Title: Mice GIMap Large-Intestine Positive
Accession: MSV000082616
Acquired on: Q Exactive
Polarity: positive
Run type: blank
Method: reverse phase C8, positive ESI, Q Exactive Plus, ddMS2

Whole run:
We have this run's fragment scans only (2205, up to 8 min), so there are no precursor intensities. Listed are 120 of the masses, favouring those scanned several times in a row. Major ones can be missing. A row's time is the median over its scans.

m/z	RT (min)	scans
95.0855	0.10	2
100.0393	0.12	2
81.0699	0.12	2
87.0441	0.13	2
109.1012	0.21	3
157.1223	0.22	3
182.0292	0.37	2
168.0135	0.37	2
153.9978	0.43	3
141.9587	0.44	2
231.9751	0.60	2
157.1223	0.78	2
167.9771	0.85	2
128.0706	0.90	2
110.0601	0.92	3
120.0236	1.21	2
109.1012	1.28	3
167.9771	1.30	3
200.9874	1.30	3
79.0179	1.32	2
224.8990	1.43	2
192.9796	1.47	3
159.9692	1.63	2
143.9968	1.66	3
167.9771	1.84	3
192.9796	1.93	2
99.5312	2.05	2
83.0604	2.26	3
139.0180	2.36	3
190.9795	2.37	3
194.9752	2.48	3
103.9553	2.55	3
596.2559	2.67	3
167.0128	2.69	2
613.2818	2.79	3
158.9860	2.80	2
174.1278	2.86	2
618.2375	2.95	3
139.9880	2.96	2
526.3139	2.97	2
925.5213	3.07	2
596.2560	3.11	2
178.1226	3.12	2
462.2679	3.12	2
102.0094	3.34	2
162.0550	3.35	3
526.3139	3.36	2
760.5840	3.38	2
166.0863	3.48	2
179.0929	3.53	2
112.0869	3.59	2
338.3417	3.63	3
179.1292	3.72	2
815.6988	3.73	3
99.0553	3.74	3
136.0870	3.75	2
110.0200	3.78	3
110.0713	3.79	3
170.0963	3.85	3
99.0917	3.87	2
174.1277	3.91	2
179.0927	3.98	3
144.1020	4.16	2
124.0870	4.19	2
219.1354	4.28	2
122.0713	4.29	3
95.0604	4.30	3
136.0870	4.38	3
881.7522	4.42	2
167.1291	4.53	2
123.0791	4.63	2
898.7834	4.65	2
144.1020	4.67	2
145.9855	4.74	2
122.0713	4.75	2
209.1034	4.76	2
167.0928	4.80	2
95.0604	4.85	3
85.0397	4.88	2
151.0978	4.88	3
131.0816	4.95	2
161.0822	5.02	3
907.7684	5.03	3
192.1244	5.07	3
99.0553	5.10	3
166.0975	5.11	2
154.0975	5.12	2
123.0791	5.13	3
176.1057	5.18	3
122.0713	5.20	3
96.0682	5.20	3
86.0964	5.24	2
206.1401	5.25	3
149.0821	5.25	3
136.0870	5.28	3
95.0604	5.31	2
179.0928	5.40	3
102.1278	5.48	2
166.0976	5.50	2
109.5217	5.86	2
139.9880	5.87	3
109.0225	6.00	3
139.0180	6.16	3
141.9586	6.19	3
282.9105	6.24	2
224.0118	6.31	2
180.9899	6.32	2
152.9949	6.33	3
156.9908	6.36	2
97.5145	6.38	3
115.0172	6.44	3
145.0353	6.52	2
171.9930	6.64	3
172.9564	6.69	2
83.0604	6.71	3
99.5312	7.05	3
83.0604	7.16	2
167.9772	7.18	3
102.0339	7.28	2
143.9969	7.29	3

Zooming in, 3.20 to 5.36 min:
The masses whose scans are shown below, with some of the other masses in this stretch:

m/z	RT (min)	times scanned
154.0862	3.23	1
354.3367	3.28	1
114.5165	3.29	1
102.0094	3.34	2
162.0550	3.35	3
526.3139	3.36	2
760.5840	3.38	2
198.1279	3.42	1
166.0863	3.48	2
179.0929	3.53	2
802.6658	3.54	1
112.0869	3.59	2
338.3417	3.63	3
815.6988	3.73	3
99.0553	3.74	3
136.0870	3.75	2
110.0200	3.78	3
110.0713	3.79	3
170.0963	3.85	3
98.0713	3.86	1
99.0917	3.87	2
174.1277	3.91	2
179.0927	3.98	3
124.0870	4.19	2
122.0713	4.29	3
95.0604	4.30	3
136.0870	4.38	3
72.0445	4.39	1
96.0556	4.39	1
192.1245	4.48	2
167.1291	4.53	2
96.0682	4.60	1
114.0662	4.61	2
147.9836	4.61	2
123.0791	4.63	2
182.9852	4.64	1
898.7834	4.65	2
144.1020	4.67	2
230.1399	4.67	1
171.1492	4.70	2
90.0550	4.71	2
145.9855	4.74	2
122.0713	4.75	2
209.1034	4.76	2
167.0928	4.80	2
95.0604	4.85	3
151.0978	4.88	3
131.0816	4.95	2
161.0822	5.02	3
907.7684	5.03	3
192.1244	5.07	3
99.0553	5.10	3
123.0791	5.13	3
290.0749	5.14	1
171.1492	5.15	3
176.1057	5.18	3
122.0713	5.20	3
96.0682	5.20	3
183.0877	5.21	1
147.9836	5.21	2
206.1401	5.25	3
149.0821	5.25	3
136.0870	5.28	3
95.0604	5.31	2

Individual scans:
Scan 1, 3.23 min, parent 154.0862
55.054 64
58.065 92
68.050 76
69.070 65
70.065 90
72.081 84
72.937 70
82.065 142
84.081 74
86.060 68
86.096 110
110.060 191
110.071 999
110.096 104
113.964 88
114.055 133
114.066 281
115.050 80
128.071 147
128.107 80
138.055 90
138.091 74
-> Best ion formula, uncertain: C8H12NO2+.

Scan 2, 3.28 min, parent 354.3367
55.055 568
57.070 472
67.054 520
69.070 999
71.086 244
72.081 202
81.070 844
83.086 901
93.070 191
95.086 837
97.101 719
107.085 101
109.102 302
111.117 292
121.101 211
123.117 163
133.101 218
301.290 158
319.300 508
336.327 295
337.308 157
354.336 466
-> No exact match. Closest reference: FA 22:1 amide ([M+H]+ 338.3417), shifted by +15.9949 (+O). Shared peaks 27, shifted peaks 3. So [M+H]+ of C22H43NO2. Probably an extra oxygen (hydroxylated or oxidized form); the site is not known. The formula is firmer than the structure.
Assigned peaks: 354.336 precursor | 319.300 C22H39O+ (loss of H2O + NH3) | 123.117 C9H15+ | 121.101 C9H13+ | 111.117 C8H15+ | 109.102 C8H13+ | 107.085 C8H11+ | 97.101 C7H13+ | 95.086 C7H11+ | 93.070 C7H9+ | 83.086 C6H11+ | 81.070 C6H9+ | 71.086 C5H11+ | 69.070 C5H9+ | 67.054 C5H7+ | 57.070 C4H9+ | 55.055 C4H7+

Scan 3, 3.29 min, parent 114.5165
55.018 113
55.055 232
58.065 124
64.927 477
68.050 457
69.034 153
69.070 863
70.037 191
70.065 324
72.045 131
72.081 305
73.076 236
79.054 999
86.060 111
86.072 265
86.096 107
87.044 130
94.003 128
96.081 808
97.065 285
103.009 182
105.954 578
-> Formula: undetermined. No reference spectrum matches.

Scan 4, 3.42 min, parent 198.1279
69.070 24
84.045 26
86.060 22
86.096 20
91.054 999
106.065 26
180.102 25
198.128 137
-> The ion is C14H16N+. Class: Benzene and substituted derivatives.
Assigned peaks: 198.128 precursor | 91.054 C7H7+ (loss of C7H9N)

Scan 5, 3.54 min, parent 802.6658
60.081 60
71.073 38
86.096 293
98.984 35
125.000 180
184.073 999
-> Level 3: PC O-38:1 | C46H92NO7P | [M+H]+.
Assigned peaks: 184.073 C5H15NO4P+ | 125.000 C2H6O4P+ | 86.096 C5H12N+ | 60.081 C3H10N+

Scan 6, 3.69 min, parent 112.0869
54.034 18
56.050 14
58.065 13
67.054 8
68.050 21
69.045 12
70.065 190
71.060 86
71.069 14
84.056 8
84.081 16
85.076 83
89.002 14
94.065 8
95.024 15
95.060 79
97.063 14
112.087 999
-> The ion is C5H10N3+.
Assigned peaks: 112.087 precursor | 95.060 C5H7N2+ (loss of NH3) | 85.076 C4H9N2+ (loss of HCN) | 84.056 C3H6N3+ (loss of C2H4) | 71.060 C3H7N2+ (loss of C2H3N) | 70.065 C4H8N+ (loss of CH2N2) | 69.045 C3H5N2+ (loss of C2H5N) | 68.050 C4H6N+ (loss of CH4N2) | 58.065 C3H8N+ (loss of C2H2N2) | 56.050 C3H6N+ (loss of C2H4N2) | 54.034 C3H4N+ (loss of C2H6N2)

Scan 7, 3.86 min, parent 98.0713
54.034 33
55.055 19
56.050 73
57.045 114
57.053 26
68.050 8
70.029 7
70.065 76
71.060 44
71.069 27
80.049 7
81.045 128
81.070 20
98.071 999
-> The ion is C4H8N3+.
Assigned peaks: 98.071 precursor | 81.045 C4H5N2+ (loss of NH3) | 71.060 C3H7N2+ (loss of HCN) | 57.045 C2H5N2+ (loss of C2H3N) | 56.050 C3H6N+ (loss of CH2N2) | 54.034 C3H4N+ (loss of CH4N2)

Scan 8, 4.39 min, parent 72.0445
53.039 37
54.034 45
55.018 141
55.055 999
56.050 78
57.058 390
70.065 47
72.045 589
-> The ion is C3H6NO+.

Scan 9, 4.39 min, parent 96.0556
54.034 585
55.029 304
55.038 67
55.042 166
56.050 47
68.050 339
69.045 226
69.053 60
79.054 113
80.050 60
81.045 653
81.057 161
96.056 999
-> Best ion formula, uncertain: C4H6N3+.

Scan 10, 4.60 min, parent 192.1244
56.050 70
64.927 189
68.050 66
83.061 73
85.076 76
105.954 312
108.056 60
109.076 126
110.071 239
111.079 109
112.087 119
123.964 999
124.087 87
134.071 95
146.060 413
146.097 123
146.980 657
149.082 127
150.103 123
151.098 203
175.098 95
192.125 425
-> Best ion formula, uncertain: C9H14N5+. Some main peaks are unassigned, so the spectrum may be mixed.

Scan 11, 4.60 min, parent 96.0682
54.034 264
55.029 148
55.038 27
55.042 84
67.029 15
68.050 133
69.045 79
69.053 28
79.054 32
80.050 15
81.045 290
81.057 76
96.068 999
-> Fragments with one fitting formula: 81.045 C4H5N2+, 80.050 C5H6N+, 69.045 C3H5N2+, 68.050 C4H6N+, 67.029 C3H3N2+, 55.029 C2H3N2+, 54.034 C3H4N+. Formula: undetermined. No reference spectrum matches.

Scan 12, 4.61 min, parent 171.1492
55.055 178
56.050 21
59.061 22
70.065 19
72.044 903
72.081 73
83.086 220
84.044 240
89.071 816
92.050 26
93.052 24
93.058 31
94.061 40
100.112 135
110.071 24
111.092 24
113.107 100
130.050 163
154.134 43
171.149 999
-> C9H19N2O+; most likely C9H18N2O as [M+H]+. No structure assigned.
Candidates for C9H18N2O [M+H]+, with the chance of each: 3-Cyclohexyl-1,1-dimethylurea, CN(C)C(=O)NC1CCCCC1 0.27 | other 0.73
Assigned peaks: 171.149 precursor | 113.107 C6H13N2+ (loss of C3H6O) | 100.112 C6H14N+ (loss of C3H5NO) | 89.071 C3H9N2O+ (loss of C6H10) | 84.044 C4H6NO+ (loss of C5H13N) | 83.086 C6H11+ (loss of C3H8N2O) | 72.081 C4H10N+ (loss of C5H9NO) | 72.044 C3H6NO+ (loss of C6H13N) | 55.055 C4H7+ (loss of C5H12N2O)

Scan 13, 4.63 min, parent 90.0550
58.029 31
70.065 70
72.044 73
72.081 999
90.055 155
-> The ion is C3H8NO2+. Some main peaks are unassigned, so the spectrum may be mixed.

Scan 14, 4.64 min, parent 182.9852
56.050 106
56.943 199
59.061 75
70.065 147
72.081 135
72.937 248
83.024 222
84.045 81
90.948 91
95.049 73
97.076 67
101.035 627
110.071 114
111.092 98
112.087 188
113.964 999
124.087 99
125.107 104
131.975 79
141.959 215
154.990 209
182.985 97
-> Likely iron adduct ion: FeC5H7N2O2+.

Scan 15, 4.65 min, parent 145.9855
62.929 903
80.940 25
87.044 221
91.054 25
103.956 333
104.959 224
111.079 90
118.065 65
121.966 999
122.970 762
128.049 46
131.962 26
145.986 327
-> Reads as inorganic or metal-containing ion.

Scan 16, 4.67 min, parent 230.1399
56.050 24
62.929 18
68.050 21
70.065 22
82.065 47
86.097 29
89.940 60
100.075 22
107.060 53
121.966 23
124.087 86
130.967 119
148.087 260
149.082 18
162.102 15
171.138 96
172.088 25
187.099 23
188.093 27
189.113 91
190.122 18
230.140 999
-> Best ion formula, uncertain: C12H16N5+.
Assigned peaks: 230.140 precursor | 189.113 C10H13N4+ (loss of C2H3N) | 188.093 C9H10N5+ (loss of C3H6) | 187.099 C10H11N4+ (loss of C2H5N) | 172.088 C10H10N3+ (loss of C2H6N2) | 162.102 C9H12N3+ (loss of C3H4N2) | 149.082 C7H9N4+ (loss of C5H7N) | 148.087 C8H10N3+ (loss of C4H6N2) | 124.087 C6H10N3+ (loss of C6H6N2) | 107.060 C6H7N2+ (loss of C6H9N3) | 86.097 C5H12N+ (loss of C7H4N4) | 82.065 C5H8N+ (loss of C7H8N4) | 70.065 C4H8N+ (loss of C8H8N4) | 68.050 C4H6N+ (loss of C8H10N4) | 56.050 C3H6N+ (loss of C9H10N4)

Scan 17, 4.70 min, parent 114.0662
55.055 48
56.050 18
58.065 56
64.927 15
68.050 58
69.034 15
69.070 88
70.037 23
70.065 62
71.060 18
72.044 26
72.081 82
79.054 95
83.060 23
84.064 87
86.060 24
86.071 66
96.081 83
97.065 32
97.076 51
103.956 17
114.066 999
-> C4H8N3O+; most likely C4H7N3O as [M+H]+. No structure assigned.

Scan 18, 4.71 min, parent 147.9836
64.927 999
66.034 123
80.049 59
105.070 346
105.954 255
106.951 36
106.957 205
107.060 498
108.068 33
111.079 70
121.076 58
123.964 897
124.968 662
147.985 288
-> Reads as inorganic or metal-containing ion.

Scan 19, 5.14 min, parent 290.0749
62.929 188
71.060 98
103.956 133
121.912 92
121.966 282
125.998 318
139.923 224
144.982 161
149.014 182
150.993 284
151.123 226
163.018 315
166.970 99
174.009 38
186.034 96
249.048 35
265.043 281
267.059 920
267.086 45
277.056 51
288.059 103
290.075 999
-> Fragments with one fitting formula: 71.060 C3H7N2+. Formula: undetermined. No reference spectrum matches.

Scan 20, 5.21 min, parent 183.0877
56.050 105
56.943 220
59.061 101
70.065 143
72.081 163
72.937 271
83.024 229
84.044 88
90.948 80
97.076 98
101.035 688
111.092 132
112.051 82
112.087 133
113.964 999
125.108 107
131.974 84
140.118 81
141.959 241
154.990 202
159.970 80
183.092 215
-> Fragments with one fitting formula: 112.087 C5H10N3+, 111.092 C6H11N2+, 101.035 C3H5N2O2+, 97.076 C5H9N2+, 84.044 C4H6NO+, 83.024 C3H3N2O+, 72.081 C4H10N+, 70.065 C4H8N+, 59.061 C2H7N2+, 56.050 C3H6N+. Formula: undetermined. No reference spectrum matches.

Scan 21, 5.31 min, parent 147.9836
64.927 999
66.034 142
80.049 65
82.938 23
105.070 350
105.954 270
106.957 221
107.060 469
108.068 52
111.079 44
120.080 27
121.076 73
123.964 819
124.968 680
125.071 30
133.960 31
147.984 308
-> Reads as inorganic or metal-containing ion. This scan alone may not settle the call.

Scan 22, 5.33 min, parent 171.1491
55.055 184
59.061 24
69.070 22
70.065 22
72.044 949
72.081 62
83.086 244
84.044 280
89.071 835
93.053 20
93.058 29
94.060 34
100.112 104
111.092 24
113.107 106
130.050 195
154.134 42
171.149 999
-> C9H19N2O+; most likely C9H18N2O as [M+H]+. No structure assigned.
Candidates for C9H18N2O [M+H]+, with the chance of each: 3-Cyclohexyl-1,1-dimethylurea, CN(C)C(=O)NC1CCCCC1 0.45 | other 0.55
Assigned peaks: 171.149 precursor | 113.107 C6H13N2+ (loss of C3H6O) | 100.112 C6H14N+ (loss of C3H5NO) | 89.071 C3H9N2O+ (loss of C6H10) | 84.044 C4H6NO+ (loss of C5H13N) | 83.086 C6H11+ (loss of C3H8N2O) | 72.081 C4H10N+ (loss of C5H9NO) | 72.044 C3H6NO+ (loss of C6H13N) | 55.055 C4H7+ (loss of C5H12N2O)

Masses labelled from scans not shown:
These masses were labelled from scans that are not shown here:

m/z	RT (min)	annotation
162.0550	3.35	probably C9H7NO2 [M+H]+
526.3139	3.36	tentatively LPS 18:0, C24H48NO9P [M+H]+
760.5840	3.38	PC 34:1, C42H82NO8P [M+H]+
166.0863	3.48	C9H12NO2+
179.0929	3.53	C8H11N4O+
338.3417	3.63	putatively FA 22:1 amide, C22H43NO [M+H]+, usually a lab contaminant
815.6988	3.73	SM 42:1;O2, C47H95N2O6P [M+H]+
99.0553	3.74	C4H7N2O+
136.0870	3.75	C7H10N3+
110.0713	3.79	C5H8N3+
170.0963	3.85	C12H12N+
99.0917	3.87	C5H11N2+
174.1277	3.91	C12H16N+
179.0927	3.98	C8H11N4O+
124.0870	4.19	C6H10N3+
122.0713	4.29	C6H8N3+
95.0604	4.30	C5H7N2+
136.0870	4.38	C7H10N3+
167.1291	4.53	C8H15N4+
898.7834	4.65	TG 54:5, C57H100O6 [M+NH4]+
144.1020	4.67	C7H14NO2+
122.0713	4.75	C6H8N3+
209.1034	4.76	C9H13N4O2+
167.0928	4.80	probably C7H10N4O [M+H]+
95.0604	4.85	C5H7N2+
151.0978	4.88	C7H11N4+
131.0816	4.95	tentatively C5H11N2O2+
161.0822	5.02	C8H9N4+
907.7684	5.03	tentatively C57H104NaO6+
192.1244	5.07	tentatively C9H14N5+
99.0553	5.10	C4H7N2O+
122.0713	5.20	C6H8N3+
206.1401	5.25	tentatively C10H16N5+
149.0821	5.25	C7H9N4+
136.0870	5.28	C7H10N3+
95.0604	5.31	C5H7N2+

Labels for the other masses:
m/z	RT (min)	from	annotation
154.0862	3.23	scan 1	tentatively C8H12NO2+
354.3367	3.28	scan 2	probably C22H43NO2 [M+H]+
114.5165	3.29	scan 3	no label
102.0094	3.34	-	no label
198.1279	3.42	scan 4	C14H16N+
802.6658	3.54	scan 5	PC O-38:1, C46H92NO7P [M+H]+
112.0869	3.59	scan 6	C5H10N3+
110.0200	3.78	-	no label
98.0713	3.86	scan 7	C4H8N3+
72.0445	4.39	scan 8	probably C3H6NO+
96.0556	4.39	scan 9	tentatively C4H6N3+
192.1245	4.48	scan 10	tentatively C9H14N5+ (the spectrum may be mixed)
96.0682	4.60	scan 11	no label
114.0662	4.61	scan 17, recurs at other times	probably C4H7N3O [M+H]+ (perhaps background, or a peak's tail)
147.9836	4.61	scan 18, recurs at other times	probably an inorganic or metal-containing ion (perhaps background, or a peak's tail)
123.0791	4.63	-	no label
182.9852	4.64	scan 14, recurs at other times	probably an iron adduct ion (perhaps background, or a peak's tail)
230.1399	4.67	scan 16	tentatively C12H16N5+
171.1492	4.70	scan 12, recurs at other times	probably C9H18N2O [M+H]+ (perhaps background, or a peak's tail)
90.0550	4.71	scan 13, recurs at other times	probably C3H8NO2+ (the spectrum may be mixed) (perhaps background, or a peak's tail)
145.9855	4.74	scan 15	probably an inorganic or metal-containing ion
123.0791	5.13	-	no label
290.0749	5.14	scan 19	no label
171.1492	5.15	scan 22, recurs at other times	probably C9H18N2O [M+H]+ (perhaps background, or a peak's tail)
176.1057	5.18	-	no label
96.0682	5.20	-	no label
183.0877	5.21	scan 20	no label
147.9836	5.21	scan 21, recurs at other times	probably an inorganic or metal-containing ion (perhaps background, or a peak's tail)